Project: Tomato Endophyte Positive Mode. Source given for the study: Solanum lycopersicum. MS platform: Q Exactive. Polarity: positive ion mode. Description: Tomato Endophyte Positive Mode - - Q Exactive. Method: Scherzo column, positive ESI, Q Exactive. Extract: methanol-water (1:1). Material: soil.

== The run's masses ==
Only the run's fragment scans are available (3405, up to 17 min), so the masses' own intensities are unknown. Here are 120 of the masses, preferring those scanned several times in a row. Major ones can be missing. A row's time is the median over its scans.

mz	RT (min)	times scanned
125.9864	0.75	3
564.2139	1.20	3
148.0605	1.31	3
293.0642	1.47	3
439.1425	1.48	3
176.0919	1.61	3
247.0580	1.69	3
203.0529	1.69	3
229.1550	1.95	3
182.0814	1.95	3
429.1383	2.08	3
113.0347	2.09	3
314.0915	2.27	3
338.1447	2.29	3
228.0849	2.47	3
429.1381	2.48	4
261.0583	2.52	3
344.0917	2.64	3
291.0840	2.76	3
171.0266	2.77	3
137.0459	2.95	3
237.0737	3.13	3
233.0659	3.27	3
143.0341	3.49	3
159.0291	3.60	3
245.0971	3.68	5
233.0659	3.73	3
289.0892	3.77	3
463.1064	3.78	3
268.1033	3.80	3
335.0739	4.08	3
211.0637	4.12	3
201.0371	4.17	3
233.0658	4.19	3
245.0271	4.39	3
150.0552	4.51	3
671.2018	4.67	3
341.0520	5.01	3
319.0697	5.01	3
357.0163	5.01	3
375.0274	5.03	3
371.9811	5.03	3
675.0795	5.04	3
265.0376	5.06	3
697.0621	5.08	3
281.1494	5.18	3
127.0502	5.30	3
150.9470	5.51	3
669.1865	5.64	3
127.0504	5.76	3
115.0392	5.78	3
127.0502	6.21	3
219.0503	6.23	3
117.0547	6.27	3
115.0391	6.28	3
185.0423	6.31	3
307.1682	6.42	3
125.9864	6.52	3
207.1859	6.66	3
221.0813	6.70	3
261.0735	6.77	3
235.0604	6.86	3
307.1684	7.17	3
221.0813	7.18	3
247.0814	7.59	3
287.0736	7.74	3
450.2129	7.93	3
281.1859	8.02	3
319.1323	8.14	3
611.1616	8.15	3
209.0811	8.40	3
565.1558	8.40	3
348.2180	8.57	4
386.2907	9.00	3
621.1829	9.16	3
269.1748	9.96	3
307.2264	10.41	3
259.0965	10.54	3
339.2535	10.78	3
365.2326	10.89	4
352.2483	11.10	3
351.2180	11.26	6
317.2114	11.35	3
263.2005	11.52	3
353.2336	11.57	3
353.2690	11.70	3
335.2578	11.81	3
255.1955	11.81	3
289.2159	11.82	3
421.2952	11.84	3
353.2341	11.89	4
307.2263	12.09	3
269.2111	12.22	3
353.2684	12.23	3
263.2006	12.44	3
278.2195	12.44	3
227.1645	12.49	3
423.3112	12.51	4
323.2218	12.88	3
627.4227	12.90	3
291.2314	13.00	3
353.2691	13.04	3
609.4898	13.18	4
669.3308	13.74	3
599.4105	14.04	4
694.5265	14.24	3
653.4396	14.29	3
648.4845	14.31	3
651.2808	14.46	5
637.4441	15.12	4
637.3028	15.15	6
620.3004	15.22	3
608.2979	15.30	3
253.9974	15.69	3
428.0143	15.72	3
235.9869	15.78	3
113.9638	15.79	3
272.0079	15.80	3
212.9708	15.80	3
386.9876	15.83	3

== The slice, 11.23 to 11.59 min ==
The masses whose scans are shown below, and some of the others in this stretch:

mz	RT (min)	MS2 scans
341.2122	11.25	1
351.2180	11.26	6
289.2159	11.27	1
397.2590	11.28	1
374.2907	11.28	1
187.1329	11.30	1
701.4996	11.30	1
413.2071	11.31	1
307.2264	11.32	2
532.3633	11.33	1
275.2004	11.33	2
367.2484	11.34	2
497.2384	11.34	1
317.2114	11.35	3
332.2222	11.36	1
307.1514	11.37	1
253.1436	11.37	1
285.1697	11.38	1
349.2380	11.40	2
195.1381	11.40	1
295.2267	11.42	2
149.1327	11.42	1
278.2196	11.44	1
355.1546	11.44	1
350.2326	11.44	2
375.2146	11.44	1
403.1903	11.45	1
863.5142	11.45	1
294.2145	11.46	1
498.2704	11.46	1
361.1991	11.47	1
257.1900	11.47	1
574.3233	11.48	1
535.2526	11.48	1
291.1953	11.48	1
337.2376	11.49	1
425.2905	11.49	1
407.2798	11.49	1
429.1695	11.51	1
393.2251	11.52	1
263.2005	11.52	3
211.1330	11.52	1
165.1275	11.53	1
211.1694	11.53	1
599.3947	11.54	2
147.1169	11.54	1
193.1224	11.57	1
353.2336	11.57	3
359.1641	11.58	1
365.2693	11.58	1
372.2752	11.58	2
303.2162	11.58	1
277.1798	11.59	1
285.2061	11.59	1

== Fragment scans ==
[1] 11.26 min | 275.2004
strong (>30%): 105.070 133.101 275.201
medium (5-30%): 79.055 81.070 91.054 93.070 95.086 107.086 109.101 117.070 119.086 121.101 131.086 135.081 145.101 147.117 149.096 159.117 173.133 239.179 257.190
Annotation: Composition C18H27O2+; not identified further. Class: Fatty Acyls.
Peak assignments: 275.201 precursor; 257.190 C18H25O+ (loss of H2O); 239.179 C18H23+ (loss of 2 H2O); 173.133 C13H17+ (loss of C5H10O2); 159.117 C12H15+ (loss of C6H12O2); 149.096 C10H13O+ (loss of C8H14O); 147.117 C11H15+ (loss of C7H12O2); 145.101 C11H13+ (loss of C7H14O2); 135.081 C9H11O+ (loss of C9H16O); 133.101 C10H13+ (loss of C8H14O2); 131.086 C10H11+ (loss of C8H16O2); 121.101 C9H13+ (loss of C9H14O2); 119.086 C9H11+ (loss of C9H16O2); 117.070 C9H9+ (loss of C9H18O2); 109.101 C8H13+ (loss of C10H14O2); 107.086 C8H11+ (loss of C10H16O2); 105.070 C8H9+ (loss of C10H18O2); 95.086 C7H11+ (loss of C11H16O2); 93.070 C7H9+ (loss of C11H18O2); 91.054 C7H7+ (loss of C11H20O2); 81.070 C6H9+ (loss of C12H18O2); 79.055 C6H7+ (loss of C12H20O2)

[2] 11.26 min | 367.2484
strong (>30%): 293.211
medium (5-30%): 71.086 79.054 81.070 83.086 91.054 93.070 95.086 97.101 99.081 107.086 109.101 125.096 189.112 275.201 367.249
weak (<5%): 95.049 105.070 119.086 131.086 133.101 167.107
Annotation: Composition C21H35O5+; not identified further.
Peak assignments: 367.249 precursor; 293.211 C18H29O3+ (loss of C3H6O2); 275.201 C18H27O2+ (loss of C3H8O3); 189.112 C9H17O4+ (loss of C12H18O); 125.096 C8H13O+; 109.101 C8H13+; 107.086 C8H11+; 105.070 C8H9+; 99.081 C6H11O+; 97.101 C7H13+; 95.086 C7H11+; 95.049 C6H7O+; 93.070 C7H9+; 91.054 C7H7+; 83.086 C6H11+; 81.070 C6H9+; 79.054 C6H7+; 71.086 C5H11+

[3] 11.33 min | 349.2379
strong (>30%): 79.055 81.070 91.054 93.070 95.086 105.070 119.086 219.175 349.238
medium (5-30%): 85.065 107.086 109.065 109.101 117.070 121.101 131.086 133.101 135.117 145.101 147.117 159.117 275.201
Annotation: Composition C21H33O4+; not identified further.
Peak assignments: 349.238 precursor; 275.201 C18H27O2+ (loss of C3H6O2); 219.175 C15H23O+ (loss of C6H10O3); 159.117 C12H15+ (loss of C9H18O4); 147.117 C11H15+; 145.101 C11H13+; 135.117 C10H15+; 133.101 C10H13+; 131.086 C10H11+; 121.101 C9H13+; 119.086 C9H11+; 117.070 C9H9+; 109.101 C8H13+; 109.065 C7H9O+; 107.086 C8H11+; 105.070 C8H9+; 95.086 C7H11+; 93.070 C7H9+; 91.054 C7H7+; 85.065 C5H9O+; 81.070 C6H9+; 79.055 C6H7+

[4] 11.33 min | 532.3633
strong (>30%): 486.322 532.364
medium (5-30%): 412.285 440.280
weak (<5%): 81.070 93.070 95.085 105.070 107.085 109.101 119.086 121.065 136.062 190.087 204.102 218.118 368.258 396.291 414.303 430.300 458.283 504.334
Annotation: Precursor loses C2H6O to 486.322. Small ions: 136.062 C5H6N5+. Formula: undetermined. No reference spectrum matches.

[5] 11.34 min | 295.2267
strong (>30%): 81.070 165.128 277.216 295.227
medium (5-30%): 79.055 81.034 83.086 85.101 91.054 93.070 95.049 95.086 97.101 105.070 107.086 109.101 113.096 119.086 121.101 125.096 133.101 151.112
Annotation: C18H31O3+; most likely C18H30O3 as [M+H]+. No structure assigned.
Peak assignments: 295.227 precursor; 277.216 C18H29O2+ (loss of H2O); 165.128 C11H17O+ (loss of C7H14O2); 151.112 C10H15O+ (loss of C8H16O2); 133.101 C10H13+ (loss of C8H18O3); 125.096 C8H13O+ (loss of C10H18O2); 121.101 C9H13+ (loss of C9H18O3); 119.086 C9H11+ (loss of C9H20O3); 113.096 C7H13O+ (loss of C11H18O2); 109.101 C8H13+ (loss of C10H18O3); 107.086 C8H11+ (loss of C10H20O3); 105.070 C8H9+ (loss of C10H22O3); 97.101 C7H13+ (loss of C11H18O3); 95.086 C7H11+; 95.049 C6H7O+; 93.070 C7H9+; 91.054 C7H7+; 85.101 C6H13+; 83.086 C6H11+; 81.070 C6H9+; 81.034 C5H5O+; 79.055 C6H7+

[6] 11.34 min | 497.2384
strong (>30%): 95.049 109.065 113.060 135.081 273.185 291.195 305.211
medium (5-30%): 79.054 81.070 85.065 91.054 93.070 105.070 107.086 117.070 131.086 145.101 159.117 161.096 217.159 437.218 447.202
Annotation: Composition C25H37O10+; not identified further.
Peak assignments: 447.202 C24H31O8+; 437.218 C23H33O8+ (loss of C2H4O2); 305.211 C19H29O3+ (loss of C6H8O7); 291.195 C18H27O3+; 273.185 C18H25O2+; 217.159 C15H21O+; 161.096 C11H13O+; 159.117 C12H15+; 145.101 C11H13+; 135.081 C9H11O+; 131.086 C10H11+; 117.070 C9H9+; 113.060 C6H9O2+; 109.065 C7H9O+; 107.086 C8H11+; 105.070 C8H9+; 95.049 C6H7O+; 93.070 C7H9+; 91.054 C7H7+; 85.065 C5H9O+; 81.070 C6H9+; 79.054 C6H7+

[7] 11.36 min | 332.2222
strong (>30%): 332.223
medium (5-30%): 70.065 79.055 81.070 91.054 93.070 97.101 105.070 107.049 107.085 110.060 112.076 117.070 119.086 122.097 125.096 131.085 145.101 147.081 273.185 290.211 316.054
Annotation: Composition C20H30NO3+; not identified further.
Peak assignments: 332.223 precursor; 290.211 C18H28NO2+ (loss of C2H2O); 273.185 C18H25O2+ (loss of C2H5NO); 147.081 C10H11O+ (loss of C10H19NO2); 145.101 C11H13+ (loss of C9H17NO3); 131.085 C10H11+; 125.096 C8H13O+; 122.097 C8H12N+; 119.086 C9H11+; 117.070 C9H9+; 112.076 C6H10NO+; 110.060 C6H8NO+; 107.085 C8H11+; 107.049 C7H7O+; 105.070 C8H9+; 97.101 C7H13+; 93.070 C7H9+; 91.054 C7H7+; 81.070 C6H9+; 79.055 C6H7+; 70.065 C4H8N+

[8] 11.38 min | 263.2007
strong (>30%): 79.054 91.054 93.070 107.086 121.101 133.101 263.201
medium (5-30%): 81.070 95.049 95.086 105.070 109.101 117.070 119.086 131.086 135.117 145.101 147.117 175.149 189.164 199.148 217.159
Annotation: Composition C17H27O2+; not identified further.
Peak assignments: 263.201 precursor; 217.159 C15H21O+ (loss of C2H6O); 199.148 C15H19+; 189.164 C14H21+ (loss of C3H6O2); 175.149 C13H19+ (loss of C4H8O2); 147.117 C11H15+ (loss of C6H12O2); 145.101 C11H13+ (loss of C6H14O2); 135.117 C10H15+ (loss of C7H12O2); 133.101 C10H13+ (loss of C7H14O2); 131.086 C10H11+ (loss of C7H16O2); 121.101 C9H13+ (loss of C8H14O2); 119.086 C9H11+ (loss of C8H16O2); 117.070 C9H9+ (loss of C8H18O2); 109.101 C8H13+ (loss of C9H14O2); 107.086 C8H11+ (loss of C9H16O2); 105.070 C8H9+ (loss of C9H18O2); 95.086 C7H11+ (loss of C10H16O2); 95.049 C6H7O+ (loss of C11H20O); 93.070 C7H9+ (loss of C10H18O2); 91.054 C7H7+ (loss of C10H20O2); 81.070 C6H9+ (loss of C11H18O2); 79.054 C6H7+ (loss of C11H20O2)

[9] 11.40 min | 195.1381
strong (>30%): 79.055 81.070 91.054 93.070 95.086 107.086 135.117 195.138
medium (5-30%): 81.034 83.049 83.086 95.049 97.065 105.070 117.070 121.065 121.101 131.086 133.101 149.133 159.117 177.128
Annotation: Composition C12H19O2+; not identified further.
Peak assignments: 195.138 precursor; 177.128 C12H17O+ (loss of H2O); 159.117 C12H15+ (loss of 2 H2O); 149.133 C11H17+ (loss of CH2O2); 135.117 C10H15+ (loss of C2H4O2); 133.101 C10H13+ (loss of C2H6O2); 131.086 C10H11+; 121.101 C9H13+ (loss of C3H6O2); 121.065 C8H9O+ (loss of C4H10O); 117.070 C9H9+; 107.086 C8H11+ (loss of C4H8O2); 105.070 C8H9+ (loss of C4H10O2); 97.065 C6H9O+ (loss of C6H10O); 95.086 C7H11+ (loss of C5H8O2); 95.049 C6H7O+ (loss of C6H12O); 93.070 C7H9+ (loss of C5H10O2); 91.054 C7H7+ (loss of C5H12O2); 83.086 C6H11+ (loss of C6H8O2); 83.049 C5H7O+ (loss of C7H12O); 81.070 C6H9+ (loss of C6H10O2); 81.034 C5H5O+ (loss of C7H14O); 79.055 C6H7+ (loss of C6H12O2)

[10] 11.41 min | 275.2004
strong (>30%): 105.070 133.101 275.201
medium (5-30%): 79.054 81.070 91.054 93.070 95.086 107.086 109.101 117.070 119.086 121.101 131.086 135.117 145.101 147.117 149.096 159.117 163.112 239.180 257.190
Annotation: Composition C18H27O2+; not identified further. Class: Fatty Acyls. Possibly formed in the source.
Peak assignments: 275.201 precursor; 257.190 C18H25O+ (loss of H2O); 239.180 C18H23+ (loss of 2 H2O); 163.112 C11H15O+ (loss of C7H12O); 159.117 C12H15+ (loss of C6H12O2); 149.096 C10H13O+ (loss of C8H14O); 147.117 C11H15+ (loss of C7H12O2); 145.101 C11H13+ (loss of C7H14O2); 135.117 C10H15+ (loss of C8H12O2); 133.101 C10H13+ (loss of C8H14O2); 131.086 C10H11+ (loss of C8H16O2); 121.101 C9H13+ (loss of C9H14O2); 119.086 C9H11+ (loss of C9H16O2); 117.070 C9H9+ (loss of C9H18O2); 109.101 C8H13+ (loss of C10H14O2); 107.086 C8H11+ (loss of C10H16O2); 105.070 C8H9+ (loss of C10H18O2); 95.086 C7H11+ (loss of C11H16O2); 93.070 C7H9+ (loss of C11H18O2); 91.054 C7H7+ (loss of C11H20O2); 81.070 C6H9+ (loss of C12H18O2); 79.054 C6H7+ (loss of C12H20O2)

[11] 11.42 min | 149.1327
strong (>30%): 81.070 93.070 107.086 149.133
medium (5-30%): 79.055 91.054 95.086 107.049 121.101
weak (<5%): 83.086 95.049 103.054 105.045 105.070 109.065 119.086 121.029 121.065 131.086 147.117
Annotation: Composition C11H17+; not identified further.
Peak assignments: 149.133 precursor; 121.101 C9H13+ (loss of C2H4); 107.086 C8H11+ (loss of C3H6); 105.070 C8H9+ (loss of C3H8); 95.086 C7H11+ (loss of C4H6); 93.070 C7H9+ (loss of C4H8); 91.054 C7H7+ (loss of C4H10); 83.086 C6H11+ (loss of C5H6); 81.070 C6H9+ (loss of C5H8); 79.055 C6H7+ (loss of C5H10)

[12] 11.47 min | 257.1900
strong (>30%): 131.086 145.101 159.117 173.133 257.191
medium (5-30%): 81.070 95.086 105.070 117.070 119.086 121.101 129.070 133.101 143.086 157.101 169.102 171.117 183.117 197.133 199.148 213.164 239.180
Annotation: Composition C18H25O+; not identified further.
Peak assignments: 257.191 precursor; 239.180 C18H23+ (loss of H2O); 213.164 C16H21+ (loss of C2H4O); 199.148 C15H19+ (loss of C3H6O); 197.133 C15H17+ (loss of C3H8O); 183.117 C14H15+ (loss of C4H10O); 173.133 C13H17+ (loss of C5H8O); 171.117 C13H15+ (loss of C5H10O); 169.102 C13H13+ (loss of C5H12O); 159.117 C12H15+ (loss of C6H10O); 157.101 C12H13+ (loss of C6H12O); 145.101 C11H13+ (loss of C7H12O); 143.086 C11H11+ (loss of C7H14O); 133.101 C10H13+ (loss of C8H12O); 131.086 C10H11+ (loss of C8H14O); 129.070 C10H9+ (loss of C8H16O); 121.101 C9H13+ (loss of C9H12O); 119.086 C9H11+ (loss of C9H14O); 117.070 C9H9+ (loss of C9H16O); 105.070 C8H9+ (loss of C10H16O); 95.086 C7H11+ (loss of C11H14O); 81.070 C6H9+ (loss of C12H16O)

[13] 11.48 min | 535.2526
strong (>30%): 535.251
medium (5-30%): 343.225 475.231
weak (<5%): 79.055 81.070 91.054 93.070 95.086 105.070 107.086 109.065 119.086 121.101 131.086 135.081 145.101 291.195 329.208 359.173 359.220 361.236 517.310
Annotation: C26H40NaO10+; most likely C26H40O10 as [M+Na]+. No structure assigned.
Peak assignments: 535.251 precursor; 475.231 C24H36NaO8+ (loss of C2H4O2); 361.236 C20H34NaO4+ (loss of C6H6O6); 343.225 C20H32NaO3+ (loss of C6H8O7); 329.208 C19H30NaO3+; 291.195 C18H27O3+; 145.101 C11H13+; 135.081 C9H11O+; 109.065 C7H9O+; 107.086 C8H11+; 105.070 C8H9+; 95.086 C7H11+; 93.070 C7H9+; 91.054 C7H7+; 81.070 C6H9+; 79.055 C6H7+

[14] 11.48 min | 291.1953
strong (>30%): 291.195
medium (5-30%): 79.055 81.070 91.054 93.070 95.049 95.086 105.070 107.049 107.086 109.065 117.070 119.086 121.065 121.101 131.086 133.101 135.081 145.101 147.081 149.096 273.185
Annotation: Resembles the [M+H]+ spectrum of 8-[3-oxo-2-[(E)-pent-2-enyl]cyclopenten-1-yl]octanoic acid (CCC=CCC1=C(CCCCCCCC(=O)O)CCC1=O, m/z 293.2111); the precursor differs by -H2. 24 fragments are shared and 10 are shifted. Likely C18H26O3, observed as [M+H]+. Most simply two fewer hydrogens (one more ring or double bond), position undetermined. The link is tentative.
Peak assignments: 291.195 precursor; 273.185 C18H25O2+ (loss of H2O); 149.096 C10H13O+ (loss of C8H14O2); 147.081 C10H11O+ (loss of C8H16O2); 145.101 C11H13+ (loss of C7H14O3); 135.081 C9H11O+ (loss of C9H16O2); 133.101 C10H13+ (loss of C8H14O3); 131.086 C10H11+ (loss of C8H16O3); 121.101 C9H13+ (loss of C9H14O3); 121.065 C8H9O+ (loss of C10H18O2); 119.086 C9H11+ (loss of C9H16O3); 117.070 C9H9+ (loss of C9H18O3); 109.065 C7H9O+ (loss of C11H18O2); 107.086 C8H11+ (loss of C10H16O3); 107.049 C7H7O+ (loss of C11H20O2); 105.070 C8H9+ (loss of C10H18O3); 95.086 C7H11+ (loss of C11H16O3); 95.049 C6H7O+ (loss of C12H20O2); 93.070 C7H9+ (loss of C11H18O3); 91.054 C7H7+; 81.070 C6H9+; 79.055 C6H7+

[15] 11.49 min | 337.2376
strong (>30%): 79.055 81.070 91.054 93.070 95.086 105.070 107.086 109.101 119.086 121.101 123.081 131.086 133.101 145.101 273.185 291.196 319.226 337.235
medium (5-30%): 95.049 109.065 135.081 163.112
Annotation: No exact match. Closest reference: FA 18:3;O2 ([M+H-H2O]+ 293.2111), shifted by +44.0262 (+C2H4O). (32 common, 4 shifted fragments) That gives C20H33O4+. The formula is firmer than the structure.
Peak assignments: 337.235 precursor; 319.226 C20H31O3+ (loss of H2O); 163.112 C11H15O+ (loss of C9H18O3); 145.101 C11H13+ (loss of C9H20O4); 135.081 C9H11O+; 133.101 C10H13+; 131.086 C10H11+; 123.081 C8H11O+; 121.101 C9H13+; 119.086 C9H11+; 109.101 C8H13+; 109.065 C7H9O+; 107.086 C8H11+; 105.070 C8H9+; 95.086 C7H11+; 95.049 C6H7O+; 93.070 C7H9+; 91.054 C7H7+; 81.070 C6H9+; 79.055 C6H7+

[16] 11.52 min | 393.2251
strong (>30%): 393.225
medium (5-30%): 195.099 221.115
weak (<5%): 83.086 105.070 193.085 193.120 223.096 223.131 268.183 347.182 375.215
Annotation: C20H34NaO6+; most likely C20H34O6 as [M+Na]+. No structure assigned.
Peak assignments: 393.225 precursor; 375.215 C20H32NaO5+ (loss of H2O); 347.182 C18H28NaO5+ (loss of C2H6O); 223.131 C11H20NaO3+ (loss of C9H14O3); 223.096 C12H15O4+; 221.115 C11H18NaO3+ (loss of C9H16O3); 195.099 C9H16NaO3+ (loss of C11H18O3); 193.120 C10H18NaO2+; 105.070 C8H9+; 83.086 C6H11+

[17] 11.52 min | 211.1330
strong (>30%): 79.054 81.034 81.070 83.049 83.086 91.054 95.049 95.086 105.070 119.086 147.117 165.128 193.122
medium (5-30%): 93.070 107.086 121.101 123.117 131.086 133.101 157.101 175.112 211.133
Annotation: Composition C12H19O3+; not identified further.
Chance of each structure for C12H18O3 [M+H]+: 2-furan-octanoic acid, O=C(O)CCCCCCCc1ccco1 0.47; none of these 0.53
Peak assignments: 211.133 precursor; 193.122 C12H17O2+ (loss of H2O); 175.112 C12H15O+ (loss of 2 H2O); 165.128 C11H17O+ (loss of CH2O2); 157.101 C12H13+ (loss of 3 H2O); 147.117 C11H15+ (loss of CH2O2 + H2O); 133.101 C10H13+ (loss of C2H6O3); 131.086 C10H11+; 123.117 C9H15+ (loss of C3H4O3); 121.101 C9H13+ (loss of C3H6O3); 119.086 C9H11+ (loss of C3H8O3); 107.086 C8H11+ (loss of C4H8O3); 105.070 C8H9+ (loss of C4H10O3); 95.086 C7H11+ (loss of C5H8O3); 95.049 C6H7O+ (loss of C6H12O2); 93.070 C7H9+ (loss of C5H10O3); 91.054 C7H7+ (loss of C5H12O3); 83.086 C6H11+ (loss of C6H8O3); 83.049 C5H7O+ (loss of C7H12O2); 81.070 C6H9+ (loss of C6H10O3); 81.034 C5H5O+ (loss of C7H14O2); 79.054 C6H7+ (loss of C6H12O3)

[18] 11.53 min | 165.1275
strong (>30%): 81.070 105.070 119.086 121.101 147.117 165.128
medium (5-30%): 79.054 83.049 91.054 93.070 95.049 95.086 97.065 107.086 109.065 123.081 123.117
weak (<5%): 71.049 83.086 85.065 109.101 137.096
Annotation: Composition C11H17O+; not identified further. Class: Organooxygen compounds.
Peak assignments: 165.128 precursor; 147.117 C11H15+ (loss of H2O); 137.096 C9H13O+ (loss of C2H4); 123.117 C9H15+ (loss of C2H2O); 123.081 C8H11O+ (loss of C3H6); 121.101 C9H13+ (loss of C2H4O); 119.086 C9H11+ (loss of C2H6O); 109.101 C8H13+ (loss of C3H4O); 109.065 C7H9O+ (loss of C4H8); 107.086 C8H11+ (loss of C3H6O); 105.070 C8H9+ (loss of C3H8O); 97.065 C6H9O+ (loss of C5H8); 95.086 C7H11+ (loss of C4H6O); 95.049 C6H7O+ (loss of C5H10); 93.070 C7H9+ (loss of C4H8O); 91.054 C7H7+ (loss of C4H10O); 83.049 C5H7O+ (loss of C6H10); 81.070 C6H9+ (loss of C5H8O); 79.054 C6H7+ (loss of C5H10O)

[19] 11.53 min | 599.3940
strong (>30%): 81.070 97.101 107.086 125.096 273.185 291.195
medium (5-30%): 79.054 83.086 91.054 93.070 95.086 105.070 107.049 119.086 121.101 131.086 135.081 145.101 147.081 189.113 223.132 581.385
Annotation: Composition C36H55O7+; not identified further.
Peak assignments: 581.385 C36H53O6+ (loss of H2O); 291.195 C18H27O3+; 273.185 C18H25O2+; 223.132 C13H19O3+; 189.113 C9H17O4+; 147.081 C10H11O+; 145.101 C11H13+; 135.081 C9H11O+; 131.086 C10H11+; 125.096 C8H13O+; 121.101 C9H13+; 119.086 C9H11+; 107.086 C8H11+; 107.049 C7H7O+; 105.070 C8H9+; 97.101 C7H13+; 95.086 C7H11+; 93.070 C7H9+; 91.054 C7H7+; 83.086 C6H11+; 81.070 C6H9+; 79.054 C6H7+

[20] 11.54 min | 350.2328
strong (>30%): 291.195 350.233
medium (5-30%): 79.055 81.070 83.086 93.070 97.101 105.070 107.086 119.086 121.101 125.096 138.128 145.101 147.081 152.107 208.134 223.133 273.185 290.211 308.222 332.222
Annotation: Composition C20H32NO4+; not identified further.
Peak assignments: 350.233 precursor; 332.222 C20H30NO3+ (loss of H2O); 308.222 C18H30NO3+ (loss of C2H2O); 291.195 C18H27O3+ (loss of C2H5NO); 290.211 C18H28NO2+ (loss of C2H4O2); 273.185 C18H25O2+ (loss of C2H7NO2); 223.133 C13H19O3+ (loss of C7H13NO); 208.134 C12H18NO2+ (loss of C8H14O2); 152.107 C9H14NO+ (loss of C11H18O3); 147.081 C10H11O+; 145.101 C11H13+; 138.128 C9H16N+; 125.096 C8H13O+; 121.101 C9H13+; 119.086 C9H11+; 107.086 C8H11+; 105.070 C8H9+; 97.101 C7H13+; 93.070 C7H9+; 83.086 C6H11+; 81.070 C6H9+; 79.055 C6H7+

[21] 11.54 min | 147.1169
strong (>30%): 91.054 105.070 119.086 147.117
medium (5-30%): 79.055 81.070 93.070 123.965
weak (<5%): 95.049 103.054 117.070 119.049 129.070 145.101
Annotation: Composition C11H15+; not identified further.
Peak assignments: 147.117 precursor; 119.086 C9H11+ (loss of C2H4); 117.070 C9H9+ (loss of C2H6); 105.070 C8H9+ (loss of C3H6); 93.070 C7H9+ (loss of C4H6); 91.054 C7H7+ (loss of C4H8); 81.070 C6H9+ (loss of C5H6); 79.055 C6H7+ (loss of C5H8)

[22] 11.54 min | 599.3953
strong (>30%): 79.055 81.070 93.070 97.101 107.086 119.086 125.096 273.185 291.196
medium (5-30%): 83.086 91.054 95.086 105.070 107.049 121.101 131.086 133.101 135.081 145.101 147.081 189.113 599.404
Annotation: Composition C36H55O7+; not identified further.
Peak assignments: 291.196 C18H27O3+; 273.185 C18H25O2+; 189.113 C9H17O4+; 147.081 C10H11O+; 145.101 C11H13+; 135.081 C9H11O+; 133.101 C10H13+; 131.086 C10H11+; 125.096 C8H13O+; 121.101 C9H13+; 119.086 C9H11+; 107.086 C8H11+; 107.049 C7H7O+; 105.070 C8H9+; 97.101 C7H13+; 95.086 C7H11+; 93.070 C7H9+; 91.054 C7H7+; 83.086 C6H11+; 81.070 C6H9+; 79.055 C6H7+

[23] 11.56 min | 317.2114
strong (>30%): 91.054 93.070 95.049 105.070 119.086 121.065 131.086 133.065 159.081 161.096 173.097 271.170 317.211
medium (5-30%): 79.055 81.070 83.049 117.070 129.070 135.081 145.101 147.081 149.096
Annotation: Composition C20H29O3+; not identified further.
Peak assignments: 317.211 precursor; 271.170 C18H23O2+ (loss of C2H6O); 173.097 C12H13O+ (loss of C8H16O2); 161.096 C11H13O+ (loss of C9H16O2); 159.081 C11H11O+ (loss of C9H18O2); 149.096 C10H13O+ (loss of C10H16O2); 147.081 C10H11O+ (loss of C10H18O2); 145.101 C11H13+ (loss of C9H16O3); 135.081 C9H11O+ (loss of C11H18O2); 133.065 C9H9O+ (loss of C11H20O2); 131.086 C10H11+ (loss of C10H18O3); 129.070 C10H9+ (loss of C10H20O3); 121.065 C8H9O+ (loss of C12H20O2); 119.086 C9H11+ (loss of C11H18O3); 117.070 C9H9+; 105.070 C8H9+; 95.049 C6H7O+; 93.070 C7H9+; 91.054 C7H7+; 83.049 C5H7O+; 81.070 C6H9+; 79.055 C6H7+

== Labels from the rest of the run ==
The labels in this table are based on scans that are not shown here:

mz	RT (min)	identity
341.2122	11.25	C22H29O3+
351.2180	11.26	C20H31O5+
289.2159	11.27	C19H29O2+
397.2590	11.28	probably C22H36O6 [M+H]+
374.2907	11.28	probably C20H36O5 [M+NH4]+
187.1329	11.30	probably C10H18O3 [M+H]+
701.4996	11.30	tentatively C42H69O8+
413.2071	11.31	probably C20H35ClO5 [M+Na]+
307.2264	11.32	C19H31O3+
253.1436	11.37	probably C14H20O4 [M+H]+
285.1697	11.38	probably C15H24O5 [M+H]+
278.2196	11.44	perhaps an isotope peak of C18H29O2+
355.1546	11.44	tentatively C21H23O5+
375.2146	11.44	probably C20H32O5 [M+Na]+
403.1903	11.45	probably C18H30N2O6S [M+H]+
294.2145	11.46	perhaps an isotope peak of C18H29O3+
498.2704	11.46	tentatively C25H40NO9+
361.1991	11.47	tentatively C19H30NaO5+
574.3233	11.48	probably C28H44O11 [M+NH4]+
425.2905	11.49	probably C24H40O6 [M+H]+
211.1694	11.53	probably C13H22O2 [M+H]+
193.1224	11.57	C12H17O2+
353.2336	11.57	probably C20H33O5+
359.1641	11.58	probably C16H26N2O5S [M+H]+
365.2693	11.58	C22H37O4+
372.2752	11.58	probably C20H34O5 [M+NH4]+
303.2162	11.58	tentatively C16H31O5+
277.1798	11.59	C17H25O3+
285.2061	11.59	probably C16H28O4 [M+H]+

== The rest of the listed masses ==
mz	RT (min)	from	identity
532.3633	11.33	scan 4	unknown
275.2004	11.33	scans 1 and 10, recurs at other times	C18H27O2+ (perhaps background, or a peak's tail)
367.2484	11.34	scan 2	C21H35O5+
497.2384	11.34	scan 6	C25H37O10+
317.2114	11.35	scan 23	C20H29O3+
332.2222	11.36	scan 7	C20H30NO3+
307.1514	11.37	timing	probably [M+Na]+ of the molecule that gives 285.1697 (C15H24O5)
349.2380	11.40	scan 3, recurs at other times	C21H33O4+ (perhaps background, or a peak's tail)
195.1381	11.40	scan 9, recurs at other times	C12H19O2+ (perhaps background, or a peak's tail)
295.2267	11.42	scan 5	probably C18H30O3 [M+H]+
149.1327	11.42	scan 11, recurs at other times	C11H17+ (perhaps background, or a peak's tail)
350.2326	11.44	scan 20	C20H32NO4+
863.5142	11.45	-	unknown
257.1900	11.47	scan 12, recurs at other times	C18H25O+ (perhaps background, or a peak's tail)
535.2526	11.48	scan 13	probably C26H40O10 [M+Na]+
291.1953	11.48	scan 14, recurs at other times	probably C18H26O3 [M+H]+ (perhaps background, or a peak's tail)
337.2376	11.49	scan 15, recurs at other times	C20H33O4+ (perhaps background, or a peak's tail)
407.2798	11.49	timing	probably [M+H-H2O]+ of the molecule that gives 425.2905 (C24H40O6)
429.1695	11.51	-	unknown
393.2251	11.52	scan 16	probably C20H34O6 [M+Na]+
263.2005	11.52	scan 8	C17H27O2+
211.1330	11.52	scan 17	C12H19O3+
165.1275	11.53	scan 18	C11H17O+
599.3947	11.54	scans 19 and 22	C36H55O7+
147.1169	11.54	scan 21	C11H15+

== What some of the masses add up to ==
- At 11.38 min, 2 masses probably come from one molecule, C15H24O5: 285.1697 [M+H]+ and 307.1514 [M+Na]+.
- At 11.49 min, 2 masses probably come from one molecule, C24H40O6: 425.2905 [M+H]+ and 407.2798 [M+H-H2O]+.